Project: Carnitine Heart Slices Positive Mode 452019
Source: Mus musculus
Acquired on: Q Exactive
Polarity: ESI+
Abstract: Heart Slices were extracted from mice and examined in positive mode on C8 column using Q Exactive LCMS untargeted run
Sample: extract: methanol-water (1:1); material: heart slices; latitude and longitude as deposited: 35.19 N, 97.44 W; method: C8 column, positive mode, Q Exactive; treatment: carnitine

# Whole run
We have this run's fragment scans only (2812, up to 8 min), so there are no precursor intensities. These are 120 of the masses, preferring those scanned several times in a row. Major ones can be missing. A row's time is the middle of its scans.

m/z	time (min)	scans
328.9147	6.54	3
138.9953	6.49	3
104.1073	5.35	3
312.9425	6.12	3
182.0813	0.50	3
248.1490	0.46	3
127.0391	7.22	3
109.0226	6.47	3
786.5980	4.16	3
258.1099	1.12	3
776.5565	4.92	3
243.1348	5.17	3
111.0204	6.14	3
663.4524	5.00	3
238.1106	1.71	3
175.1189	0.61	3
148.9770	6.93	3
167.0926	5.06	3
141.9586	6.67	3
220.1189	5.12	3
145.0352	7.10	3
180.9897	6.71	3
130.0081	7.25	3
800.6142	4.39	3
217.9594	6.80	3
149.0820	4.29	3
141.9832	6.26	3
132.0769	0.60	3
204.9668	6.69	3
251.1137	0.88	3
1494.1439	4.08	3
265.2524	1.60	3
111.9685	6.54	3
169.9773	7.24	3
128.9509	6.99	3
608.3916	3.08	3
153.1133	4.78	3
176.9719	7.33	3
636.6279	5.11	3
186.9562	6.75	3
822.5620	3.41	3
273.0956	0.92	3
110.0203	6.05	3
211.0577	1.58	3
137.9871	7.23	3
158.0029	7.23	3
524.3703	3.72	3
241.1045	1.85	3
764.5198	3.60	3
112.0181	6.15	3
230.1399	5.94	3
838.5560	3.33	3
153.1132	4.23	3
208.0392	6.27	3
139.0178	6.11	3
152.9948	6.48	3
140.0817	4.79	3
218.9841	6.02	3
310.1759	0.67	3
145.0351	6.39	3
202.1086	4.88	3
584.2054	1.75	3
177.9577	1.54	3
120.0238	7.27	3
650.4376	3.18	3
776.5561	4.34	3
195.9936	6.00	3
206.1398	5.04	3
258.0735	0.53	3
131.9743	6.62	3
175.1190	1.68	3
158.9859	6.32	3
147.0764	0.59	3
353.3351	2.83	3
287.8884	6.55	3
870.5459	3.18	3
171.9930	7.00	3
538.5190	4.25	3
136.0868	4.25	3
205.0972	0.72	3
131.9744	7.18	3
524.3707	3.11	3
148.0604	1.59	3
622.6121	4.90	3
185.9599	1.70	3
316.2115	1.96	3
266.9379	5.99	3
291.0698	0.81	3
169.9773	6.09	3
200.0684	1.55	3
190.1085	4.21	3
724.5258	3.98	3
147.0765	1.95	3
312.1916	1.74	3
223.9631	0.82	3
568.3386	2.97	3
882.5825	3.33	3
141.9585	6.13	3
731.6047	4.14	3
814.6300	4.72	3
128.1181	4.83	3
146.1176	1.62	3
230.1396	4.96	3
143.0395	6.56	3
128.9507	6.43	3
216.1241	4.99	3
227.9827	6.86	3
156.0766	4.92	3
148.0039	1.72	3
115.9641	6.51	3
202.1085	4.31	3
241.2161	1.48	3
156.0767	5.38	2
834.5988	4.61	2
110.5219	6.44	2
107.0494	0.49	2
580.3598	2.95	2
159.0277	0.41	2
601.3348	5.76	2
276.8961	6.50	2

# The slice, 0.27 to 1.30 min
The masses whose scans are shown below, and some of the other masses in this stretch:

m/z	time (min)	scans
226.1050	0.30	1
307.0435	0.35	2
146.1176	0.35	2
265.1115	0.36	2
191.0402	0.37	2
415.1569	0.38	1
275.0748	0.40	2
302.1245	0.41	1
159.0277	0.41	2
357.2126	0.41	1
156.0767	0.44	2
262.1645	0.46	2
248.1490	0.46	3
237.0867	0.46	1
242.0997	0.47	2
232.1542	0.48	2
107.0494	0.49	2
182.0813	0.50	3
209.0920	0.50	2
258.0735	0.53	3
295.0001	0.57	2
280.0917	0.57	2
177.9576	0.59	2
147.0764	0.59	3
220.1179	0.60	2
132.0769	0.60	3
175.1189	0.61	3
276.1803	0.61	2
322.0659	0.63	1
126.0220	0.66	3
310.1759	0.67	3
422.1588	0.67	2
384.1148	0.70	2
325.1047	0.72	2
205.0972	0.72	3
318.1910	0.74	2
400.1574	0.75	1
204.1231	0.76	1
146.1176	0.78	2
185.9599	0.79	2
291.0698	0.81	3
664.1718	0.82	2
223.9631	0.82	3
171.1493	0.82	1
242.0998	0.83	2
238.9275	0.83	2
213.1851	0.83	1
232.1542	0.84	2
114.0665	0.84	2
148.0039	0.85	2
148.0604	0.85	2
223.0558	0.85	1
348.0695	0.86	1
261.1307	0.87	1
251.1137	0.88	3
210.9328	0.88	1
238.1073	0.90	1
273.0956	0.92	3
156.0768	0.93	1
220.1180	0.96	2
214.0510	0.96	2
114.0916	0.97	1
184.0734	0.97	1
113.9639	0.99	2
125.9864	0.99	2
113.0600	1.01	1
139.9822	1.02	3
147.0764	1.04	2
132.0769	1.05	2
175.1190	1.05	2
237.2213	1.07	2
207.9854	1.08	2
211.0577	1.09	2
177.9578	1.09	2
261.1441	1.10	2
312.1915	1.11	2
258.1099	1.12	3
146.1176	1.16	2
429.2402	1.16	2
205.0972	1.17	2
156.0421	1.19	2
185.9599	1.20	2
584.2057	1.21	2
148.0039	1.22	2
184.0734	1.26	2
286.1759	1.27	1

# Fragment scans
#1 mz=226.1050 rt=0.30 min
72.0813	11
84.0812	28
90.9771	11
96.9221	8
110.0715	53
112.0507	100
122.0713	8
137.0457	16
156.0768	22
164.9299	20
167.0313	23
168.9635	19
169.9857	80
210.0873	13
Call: The ion is C9H17NNaO4+. Another ion of the same compound would help confirm this.
Assigned peaks:
- m/z 167.0313 C6H8NaO4+ (loss of C3H9N)
- m/z 84.0812 C5H10N+
- m/z 72.0813 C4H10N+

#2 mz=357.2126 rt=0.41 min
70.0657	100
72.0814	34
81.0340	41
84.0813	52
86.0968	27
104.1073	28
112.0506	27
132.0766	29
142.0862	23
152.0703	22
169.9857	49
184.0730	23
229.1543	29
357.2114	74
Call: By mass alone: 112.0506 C4H6N3O+, 104.1073 C5H14NO+, 86.0968 C5H12N+, 84.0813 C5H10N+, 81.0340 C5H5O+, 72.0814 C4H10N+, 70.0657 C4H8N+. No confident formula. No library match.

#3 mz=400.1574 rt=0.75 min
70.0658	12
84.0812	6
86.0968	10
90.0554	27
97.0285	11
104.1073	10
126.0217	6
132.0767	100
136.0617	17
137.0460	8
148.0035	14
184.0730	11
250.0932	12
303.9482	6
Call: By mass alone: 137.0460 C5H5N4O+, 104.1073 C5H14NO+, 97.0285 C5H5O2+, 90.0554 C3H8NO2+, 86.0968 C5H12N+, 84.0812 C5H10N+, 70.0658 C4H8N+. No confident formula. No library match.

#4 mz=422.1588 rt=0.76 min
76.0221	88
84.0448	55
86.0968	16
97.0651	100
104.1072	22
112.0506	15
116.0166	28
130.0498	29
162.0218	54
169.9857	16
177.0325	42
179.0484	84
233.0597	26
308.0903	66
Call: Likely formula C16H27N3O8S ([M+H]+, ion C16H28N3O8S+).
Ranked candidates for C16H27N3O8S [M+H]+:
- CCC(O)C(CC=O)SCC(NC(=O)CCC(N)C(=O)O)C(=O)NCC(=O)O (in silico), p=13%
- other, p=87%
Assigned peaks:
- m/z 233.0597 C8H13N2O4S+
- m/z 179.0484 C5H11N2O3S+
- m/z 162.0218 C5H8NO3S+
- m/z 130.0498 C5H8NO3+
- m/z 116.0166 C4H6NOS+
- m/z 112.0506 C4H6N3O+
- m/z 104.1072 C5H14NO+
- m/z 97.0651 C6H9O+
- m/z 86.0968 C5H12N+
- m/z 84.0448 C4H6NO+
- m/z 76.0221 C2H6NS+

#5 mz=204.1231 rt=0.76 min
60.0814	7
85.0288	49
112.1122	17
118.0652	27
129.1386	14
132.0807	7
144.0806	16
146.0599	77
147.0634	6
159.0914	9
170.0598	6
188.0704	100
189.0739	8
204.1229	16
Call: The ion is C9H18NO4+. Much of the strong signal is not assigned to this ion.

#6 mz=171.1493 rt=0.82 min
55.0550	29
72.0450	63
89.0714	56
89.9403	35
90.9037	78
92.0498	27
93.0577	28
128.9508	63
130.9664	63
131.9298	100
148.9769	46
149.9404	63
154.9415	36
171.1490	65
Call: Tentative composition C9H19N2O+. This scan alone may not settle the call.

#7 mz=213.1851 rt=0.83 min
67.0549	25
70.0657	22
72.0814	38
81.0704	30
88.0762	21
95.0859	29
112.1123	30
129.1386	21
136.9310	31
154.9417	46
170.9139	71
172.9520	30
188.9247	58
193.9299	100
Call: By mass alone: 95.0859 C7H11+, 81.0704 C6H9+, 67.0549 C5H7+. No confident formula. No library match.

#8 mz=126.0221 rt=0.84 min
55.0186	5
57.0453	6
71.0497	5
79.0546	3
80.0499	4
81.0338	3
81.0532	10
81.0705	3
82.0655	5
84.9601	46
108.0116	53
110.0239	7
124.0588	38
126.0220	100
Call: Taurine, NCCS(=O)(=O)O; C2H7NO3S, [M+H]+. No standard was run.

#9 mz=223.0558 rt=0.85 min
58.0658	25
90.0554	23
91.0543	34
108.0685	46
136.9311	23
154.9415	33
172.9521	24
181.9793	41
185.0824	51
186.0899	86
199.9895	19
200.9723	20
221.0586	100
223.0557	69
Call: By mass alone: 91.0543 C7H7+, 90.0554 C3H8NO2+, 58.0658 C3H8N+. No confident formula. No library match.

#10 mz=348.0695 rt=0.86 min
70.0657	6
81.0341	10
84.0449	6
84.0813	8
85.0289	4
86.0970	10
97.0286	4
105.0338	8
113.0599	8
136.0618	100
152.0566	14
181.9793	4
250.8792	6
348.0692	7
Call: Tentatively adenosine 5'-monophosphate, Nc1ncnc2c1ncn2C1OC(COP(=O)(O)O)C(O)C1O or a related isomer (C10H14N5O7P, [M+H]+). Likely class: Purine nucleotides.
Ranked candidates for C10H14N5O7P [M+H]+:
- adenosine 5'-monophosphate, Nc1ncnc2c1ncn2C1OC(COP(=O)(O)O)C(O)C1O, p=23%
- 3'-AMP, Nc1ncnc2c1ncn2C1OC(CO)C(OP(=O)(O)O)C1O, p=19%
- 2'-Adenylic acid, Nc1ncnc2c1ncn2C1OC(CO)C(O)C1OP(=O)(O)O, p=17%
- Nc1ncnc2c1ncn2C1OC(CO)C2OP(O)(O)(O)OC21, p=3%
- other, p=38%
Assigned peaks:
- m/z 348.0692 C10H15N5O7P+ precursor
- m/z 136.0618 C5H6N5+
- m/z 113.0599 C6H9O2+
- m/z 105.0338 C7H5O+
- m/z 86.0970 C5H12N+
- m/z 84.0813 C5H10N+
- m/z 84.0449 C4H6NO+
- m/z 81.0341 C5H5O+
- m/z 70.0657 C4H8N+

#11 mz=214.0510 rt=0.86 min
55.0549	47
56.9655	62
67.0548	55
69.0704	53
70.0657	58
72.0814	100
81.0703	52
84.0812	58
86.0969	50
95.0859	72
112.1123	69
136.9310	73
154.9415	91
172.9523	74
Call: No confident formula. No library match.

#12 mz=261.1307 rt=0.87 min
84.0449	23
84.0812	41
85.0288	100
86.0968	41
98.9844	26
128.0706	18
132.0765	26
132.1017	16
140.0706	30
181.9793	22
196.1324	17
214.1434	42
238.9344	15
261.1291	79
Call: By mass alone: 86.0968 C5H12N+, 84.0812 C5H10N+, 84.0449 C4H6NO+. No confident formula. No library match.

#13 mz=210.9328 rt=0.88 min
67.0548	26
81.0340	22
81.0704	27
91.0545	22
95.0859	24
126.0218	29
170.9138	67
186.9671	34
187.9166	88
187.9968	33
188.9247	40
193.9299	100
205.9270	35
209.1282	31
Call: No confident formula. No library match.

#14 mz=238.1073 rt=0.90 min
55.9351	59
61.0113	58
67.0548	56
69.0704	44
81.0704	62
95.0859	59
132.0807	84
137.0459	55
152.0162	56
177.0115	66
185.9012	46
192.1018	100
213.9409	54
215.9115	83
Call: The ion is C12H16NO4+.

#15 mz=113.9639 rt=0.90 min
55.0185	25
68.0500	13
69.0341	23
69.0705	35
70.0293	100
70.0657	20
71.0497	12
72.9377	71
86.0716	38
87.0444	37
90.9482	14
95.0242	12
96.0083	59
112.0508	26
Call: No confident formula. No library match.

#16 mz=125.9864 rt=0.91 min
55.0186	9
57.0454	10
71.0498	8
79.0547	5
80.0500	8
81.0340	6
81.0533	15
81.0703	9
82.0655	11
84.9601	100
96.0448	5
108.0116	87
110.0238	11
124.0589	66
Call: No confident formula. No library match.

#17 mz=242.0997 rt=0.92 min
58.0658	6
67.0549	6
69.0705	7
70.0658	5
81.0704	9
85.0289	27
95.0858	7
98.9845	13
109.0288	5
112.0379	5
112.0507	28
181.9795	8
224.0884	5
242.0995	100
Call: Tentative composition C9H17NNaO5+. This scan alone may not settle the call.
Ranked candidates for C9H17NO5 [M+Na]+:
- pantothenic acid, CC(C)(CO)C(O)C(=O)NCCC(=O)O, p=13%
- other, p=87%
Assigned peaks:
- m/z 242.0995 C9H17NNaO5+ precursor
- m/z 112.0379 C3H7NNaO2+
- m/z 109.0288 C6H5O2+
- m/z 95.0858 C7H11+
- m/z 85.0289 C4H5O2+
- m/z 81.0704 C6H9+
- m/z 70.0658 C4H8N+
- m/z 69.0705 C5H9+
- m/z 67.0549 C5H7+
- m/z 58.0658 C3H8N+

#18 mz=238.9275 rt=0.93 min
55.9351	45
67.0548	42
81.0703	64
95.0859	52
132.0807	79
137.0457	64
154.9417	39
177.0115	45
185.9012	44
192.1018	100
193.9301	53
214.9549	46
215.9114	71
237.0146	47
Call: Likely inorganic or metal-containing ion. This scan alone may not settle the call.

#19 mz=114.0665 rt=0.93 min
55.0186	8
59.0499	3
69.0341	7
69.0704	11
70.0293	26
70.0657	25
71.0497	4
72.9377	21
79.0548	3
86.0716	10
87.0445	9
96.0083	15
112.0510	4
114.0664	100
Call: Likely Creatinine, CN1CC(=O)NC1=N (C4H7N3O, [M+H]+).

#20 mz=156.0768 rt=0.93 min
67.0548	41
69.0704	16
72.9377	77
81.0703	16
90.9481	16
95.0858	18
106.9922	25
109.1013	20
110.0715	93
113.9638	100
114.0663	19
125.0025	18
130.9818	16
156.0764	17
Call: The ion is C6H10N3O2+. Much of the strong signal is not assigned to this ion.

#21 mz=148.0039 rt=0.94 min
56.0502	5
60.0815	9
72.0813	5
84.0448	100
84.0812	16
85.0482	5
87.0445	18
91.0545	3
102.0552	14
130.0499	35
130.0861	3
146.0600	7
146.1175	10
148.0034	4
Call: Tentative composition C2H7NNaO3S+. This spectrum alone may not be enough to confirm it. Much of the strong signal is not assigned to this ion.

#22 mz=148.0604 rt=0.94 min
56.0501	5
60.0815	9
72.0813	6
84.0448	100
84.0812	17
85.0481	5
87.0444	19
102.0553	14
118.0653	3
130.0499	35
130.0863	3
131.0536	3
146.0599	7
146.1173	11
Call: Likely glutamic acid, NC(CCC(=O)O)C(=O)O (C5H9NO4, [M+H]+).
Ranked candidates for C5H9NO4 [M+H]+:
- glutamic acid, NC(CCC(=O)O)C(=O)O, p=89%
- other, p=11%
Assigned peaks:
- m/z 130.0499 C5H8NO3+ (loss of H2O)
- m/z 102.0553 C4H8NO2+ (loss of CH2O2)
- m/z 87.0444 C4H7O2+ (loss of CH3NO2)
- m/z 84.0448 C4H6NO+ (loss of CH2O2 + H2O)
- m/z 60.0815 C3H10N+ (loss of C2O4)
- m/z 56.0501 C3H6N+ (loss of C2H4O4)

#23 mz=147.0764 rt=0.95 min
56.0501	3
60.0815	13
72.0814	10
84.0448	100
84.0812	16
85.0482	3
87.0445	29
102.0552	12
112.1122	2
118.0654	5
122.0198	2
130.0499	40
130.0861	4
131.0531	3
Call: Likely Glutamine, NC(=O)CCC(N)C(=O)O (C5H10N2O3, [M+H]+). Likely class: Carboxylic acids and derivatives.
Ranked candidates for C5H10N2O3 [M+H]+:
- Glutamine, NC(=O)CCC(N)C(=O)O, p=87%
- other, p=13%
Assigned peaks:
- m/z 130.0499 C5H8NO3+ (loss of NH3)
- m/z 102.0552 C4H8NO2+ (loss of CH3NO)
- m/z 87.0445 C4H7O2+ (loss of CH4N2O)
- m/z 84.0448 C4H6NO+ (loss of CH5NO2)
- m/z 72.0814 C4H10N+ (loss of CHNO3)
- m/z 60.0815 C3H10N+ (loss of C2HNO3)

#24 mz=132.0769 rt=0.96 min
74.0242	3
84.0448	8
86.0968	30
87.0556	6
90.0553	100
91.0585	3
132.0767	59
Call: Likely Creatine, CN(CC(=O)O)C(=N)N (C4H9N3O2, [M+H]+). Likely class: Carboxylic acids and derivatives.
Ranked candidates for C4H9N3O2 [M+H]+:
- Creatine, CN(CC(=O)O)C(=N)N, p=88%
- other, p=12%
Assigned peaks:
- m/z 132.0767 C4H10N3O2+ precursor
- m/z 90.0553 C3H8NO2+ (loss of CH2N2)
- m/z 87.0556 C3H7N2O+ (loss of CH3NO)

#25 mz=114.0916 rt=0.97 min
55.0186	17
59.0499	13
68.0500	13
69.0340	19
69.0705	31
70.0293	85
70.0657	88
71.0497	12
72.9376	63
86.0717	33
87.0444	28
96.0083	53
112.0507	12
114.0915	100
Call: Likely formula C6H11NO ([M+H]+, ion C6H12NO+).
Assigned peaks:
- m/z 114.0915 C6H12NO+ precursor
- m/z 71.0497 C4H7O+ (loss of C2H5N)
- m/z 70.0657 C4H8N+ (loss of C2H4O)
- m/z 70.0293 C3H4NO+ (loss of C3H8)
- m/z 69.0705 C5H9+ (loss of CH3NO)
- m/z 69.0340 C4H5O+ (loss of C2H7N)
- m/z 68.0500 C4H6N+ (loss of C2H6O)
- m/z 59.0499 C3H7O+ (loss of C3H5N)
- m/z 55.0186 C3H3O+ (loss of C3H9N)

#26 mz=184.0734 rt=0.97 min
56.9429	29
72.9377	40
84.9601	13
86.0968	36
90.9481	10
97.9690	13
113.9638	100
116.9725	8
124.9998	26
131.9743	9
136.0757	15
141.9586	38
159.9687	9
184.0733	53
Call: Tentative composition C5H15NO4P+. This scan alone may not settle the call. Much of the strong signal is not assigned to this ion.

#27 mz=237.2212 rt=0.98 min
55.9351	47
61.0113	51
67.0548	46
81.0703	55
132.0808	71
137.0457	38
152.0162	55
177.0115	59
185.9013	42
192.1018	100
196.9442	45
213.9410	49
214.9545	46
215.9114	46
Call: Tentative composition C16H29O+. Much of the strong signal is not assigned to this ion.

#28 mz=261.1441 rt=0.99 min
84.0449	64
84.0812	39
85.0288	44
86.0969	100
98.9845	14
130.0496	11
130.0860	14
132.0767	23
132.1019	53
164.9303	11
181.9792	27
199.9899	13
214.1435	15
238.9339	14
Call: Likely formula C11H20N2O5 ([M+H]+, ion C11H21N2O5+).
Ranked candidates for C11H20N2O5 [M+H]+:
- gamma-Glu-Ile, CCC(C)C(NC(=O)CCC(N)C(=O)O)C(=O)O, p=23%
- gamma-Glutamylleucine, CC(C)CC(NC(=O)CCC(N)C(=O)O)C(=O)O, p=20%
- other, p=57%
Assigned peaks:
- m/z 132.1019 C6H14NO2+
- m/z 130.0860 C6H12NO2+
- m/z 130.0496 C5H8NO3+
- m/z 86.0969 C5H12N+
- m/z 85.0288 C4H5O2+
- m/z 84.0812 C5H10N+
- m/z 84.0449 C4H6NO+

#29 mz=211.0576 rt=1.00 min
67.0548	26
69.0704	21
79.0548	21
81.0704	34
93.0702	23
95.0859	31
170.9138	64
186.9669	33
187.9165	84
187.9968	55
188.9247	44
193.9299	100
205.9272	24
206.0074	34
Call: By mass alone: 81.0704 C6H9+, 79.0548 C6H7+, 69.0704 C5H9+, 67.0548 C5H7+. No confident formula. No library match.

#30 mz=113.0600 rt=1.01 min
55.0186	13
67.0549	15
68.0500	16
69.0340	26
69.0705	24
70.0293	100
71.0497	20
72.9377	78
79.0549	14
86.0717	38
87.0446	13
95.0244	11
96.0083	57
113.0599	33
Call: Tentative composition C6H9O2+. May be an in-source fragment.

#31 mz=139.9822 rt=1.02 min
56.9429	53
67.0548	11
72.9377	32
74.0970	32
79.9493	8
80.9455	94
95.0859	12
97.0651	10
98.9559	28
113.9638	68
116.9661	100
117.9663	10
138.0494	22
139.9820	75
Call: Likely inorganic or metal-containing ion.

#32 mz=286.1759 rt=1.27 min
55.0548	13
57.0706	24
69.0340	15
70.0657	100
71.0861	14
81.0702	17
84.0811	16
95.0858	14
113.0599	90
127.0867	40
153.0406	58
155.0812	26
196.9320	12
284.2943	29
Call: Likely formula C13H23N3O4 ([M+H]+, ion C13H24N3O4+).
Assigned peaks:
- m/z 155.0812 C7H11N2O2+
- m/z 127.0867 C6H11N2O+
- m/z 113.0599 C6H9O2+
- m/z 95.0858 C7H11+
- m/z 84.0811 C5H10N+
- m/z 81.0702 C6H9+
- m/z 71.0861 C5H11+
- m/z 70.0657 C4H8N+
- m/z 69.0340 C4H5O+
- m/z 57.0706 C4H9+
- m/z 55.0548 C4H7+

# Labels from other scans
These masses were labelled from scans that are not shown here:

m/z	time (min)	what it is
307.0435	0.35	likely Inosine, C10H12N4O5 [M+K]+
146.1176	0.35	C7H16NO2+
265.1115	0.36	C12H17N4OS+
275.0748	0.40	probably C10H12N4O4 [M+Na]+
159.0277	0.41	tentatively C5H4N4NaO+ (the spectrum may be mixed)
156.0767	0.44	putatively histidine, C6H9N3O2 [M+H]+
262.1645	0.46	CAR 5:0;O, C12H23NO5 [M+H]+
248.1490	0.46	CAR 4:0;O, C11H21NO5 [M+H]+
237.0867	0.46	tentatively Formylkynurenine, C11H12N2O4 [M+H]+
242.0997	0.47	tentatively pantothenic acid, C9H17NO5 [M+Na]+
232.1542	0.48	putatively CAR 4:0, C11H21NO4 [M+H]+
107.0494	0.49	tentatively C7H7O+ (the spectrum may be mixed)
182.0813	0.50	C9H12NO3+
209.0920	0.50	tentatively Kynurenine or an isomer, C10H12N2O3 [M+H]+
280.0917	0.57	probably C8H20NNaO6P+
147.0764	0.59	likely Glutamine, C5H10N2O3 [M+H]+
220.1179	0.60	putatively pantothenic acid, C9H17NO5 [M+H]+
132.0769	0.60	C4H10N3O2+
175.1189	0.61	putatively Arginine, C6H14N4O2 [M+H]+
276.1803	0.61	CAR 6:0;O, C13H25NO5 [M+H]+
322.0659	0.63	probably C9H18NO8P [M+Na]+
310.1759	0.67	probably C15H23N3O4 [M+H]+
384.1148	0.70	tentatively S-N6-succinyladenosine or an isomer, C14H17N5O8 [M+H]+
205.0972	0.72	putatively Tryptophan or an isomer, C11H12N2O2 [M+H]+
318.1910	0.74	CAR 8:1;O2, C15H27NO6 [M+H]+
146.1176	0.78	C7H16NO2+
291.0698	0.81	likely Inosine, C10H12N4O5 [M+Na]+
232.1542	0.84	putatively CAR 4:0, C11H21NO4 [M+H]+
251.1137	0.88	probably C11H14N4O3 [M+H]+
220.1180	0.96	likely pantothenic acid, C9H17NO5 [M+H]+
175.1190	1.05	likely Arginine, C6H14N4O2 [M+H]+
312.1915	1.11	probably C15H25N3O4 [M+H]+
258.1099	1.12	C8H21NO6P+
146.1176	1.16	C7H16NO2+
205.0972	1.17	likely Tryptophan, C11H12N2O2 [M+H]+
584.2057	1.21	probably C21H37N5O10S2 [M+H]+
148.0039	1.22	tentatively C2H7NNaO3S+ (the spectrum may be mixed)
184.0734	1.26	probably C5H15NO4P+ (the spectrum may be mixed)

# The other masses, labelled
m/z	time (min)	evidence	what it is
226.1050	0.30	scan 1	probably C9H17NNaO4+
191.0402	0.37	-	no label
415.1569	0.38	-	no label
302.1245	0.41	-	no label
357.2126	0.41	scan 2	no label
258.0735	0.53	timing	probably [M+K]+ of the molecule that gives 220.1179 (putatively pantothenic acid)
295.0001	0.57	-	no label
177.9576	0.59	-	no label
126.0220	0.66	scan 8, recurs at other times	likely Taurine, C2H7NO3S [M+H]+ (perhaps background, or a peak's tail)
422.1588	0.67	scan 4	probably C16H27N3O8S [M+H]+
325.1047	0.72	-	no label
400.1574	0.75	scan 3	no label
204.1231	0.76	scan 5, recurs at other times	probably C9H18NO4+ (the spectrum may be mixed) (perhaps background, or a peak's tail)
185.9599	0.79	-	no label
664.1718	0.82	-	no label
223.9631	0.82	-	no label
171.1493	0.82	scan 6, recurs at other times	tentatively C9H19N2O+ (perhaps background, or a peak's tail)
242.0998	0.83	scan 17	tentatively C9H17NNaO5+
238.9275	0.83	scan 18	probably an inorganic or metal-containing ion
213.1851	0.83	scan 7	no label
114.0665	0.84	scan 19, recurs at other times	likely Creatinine, C4H7N3O [M+H]+ (perhaps background, or a peak's tail)
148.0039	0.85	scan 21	tentatively C2H7NNaO3S+ (the spectrum may be mixed)
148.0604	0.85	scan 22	likely glutamic acid, C5H9NO4 [M+H]+
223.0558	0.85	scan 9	no label
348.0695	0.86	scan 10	tentatively adenosine 5'-monophosphate or an isomer, C10H14N5O7P [M+H]+
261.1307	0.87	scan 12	no label
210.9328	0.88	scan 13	no label
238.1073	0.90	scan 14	probably C12H16NO4+
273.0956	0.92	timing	probably [M+Na]+ of the molecule that gives 251.1137 (C11H14N4O3)
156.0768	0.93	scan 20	probably C6H10N3O2+ (the spectrum may be mixed)
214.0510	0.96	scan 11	no label
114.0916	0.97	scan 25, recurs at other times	probably C6H11NO [M+H]+ (perhaps background, or a peak's tail)
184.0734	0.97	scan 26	tentatively C5H15NO4P+ (the spectrum may be mixed)
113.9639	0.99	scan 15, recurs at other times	no label (perhaps background, or a peak's tail)
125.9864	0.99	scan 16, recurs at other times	no label (perhaps background, or a peak's tail)
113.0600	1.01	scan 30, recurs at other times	tentatively C6H9O2+ (perhaps background, or a peak's tail)
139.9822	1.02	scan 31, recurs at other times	probably an inorganic or metal-containing ion (perhaps background, or a peak's tail)
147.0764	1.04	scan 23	likely Glutamine, C5H10N2O3 [M+H]+
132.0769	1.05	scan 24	likely Creatine, C4H9N3O2 [M+H]+
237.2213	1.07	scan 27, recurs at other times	tentatively C16H29O+ (the spectrum may be mixed) (perhaps background, or a peak's tail)
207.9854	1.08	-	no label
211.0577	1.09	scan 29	no label
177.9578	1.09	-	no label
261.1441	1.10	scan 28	probably C11H20N2O5 [M+H]+
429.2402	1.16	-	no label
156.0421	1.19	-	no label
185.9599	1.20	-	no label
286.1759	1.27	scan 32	probably C13H23N3O4 [M+H]+

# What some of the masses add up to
- At 0.60 min, 2 masses probably come from one molecule, putatively pantothenic acid (C9H17NO5): 220.1179 [M+H]+ and 258.0735 [M+K]+.
- At 0.88 min, 2 masses probably come from one molecule, C11H14N4O3: 251.1137 [M+H]+ and 273.0956 [M+Na]+.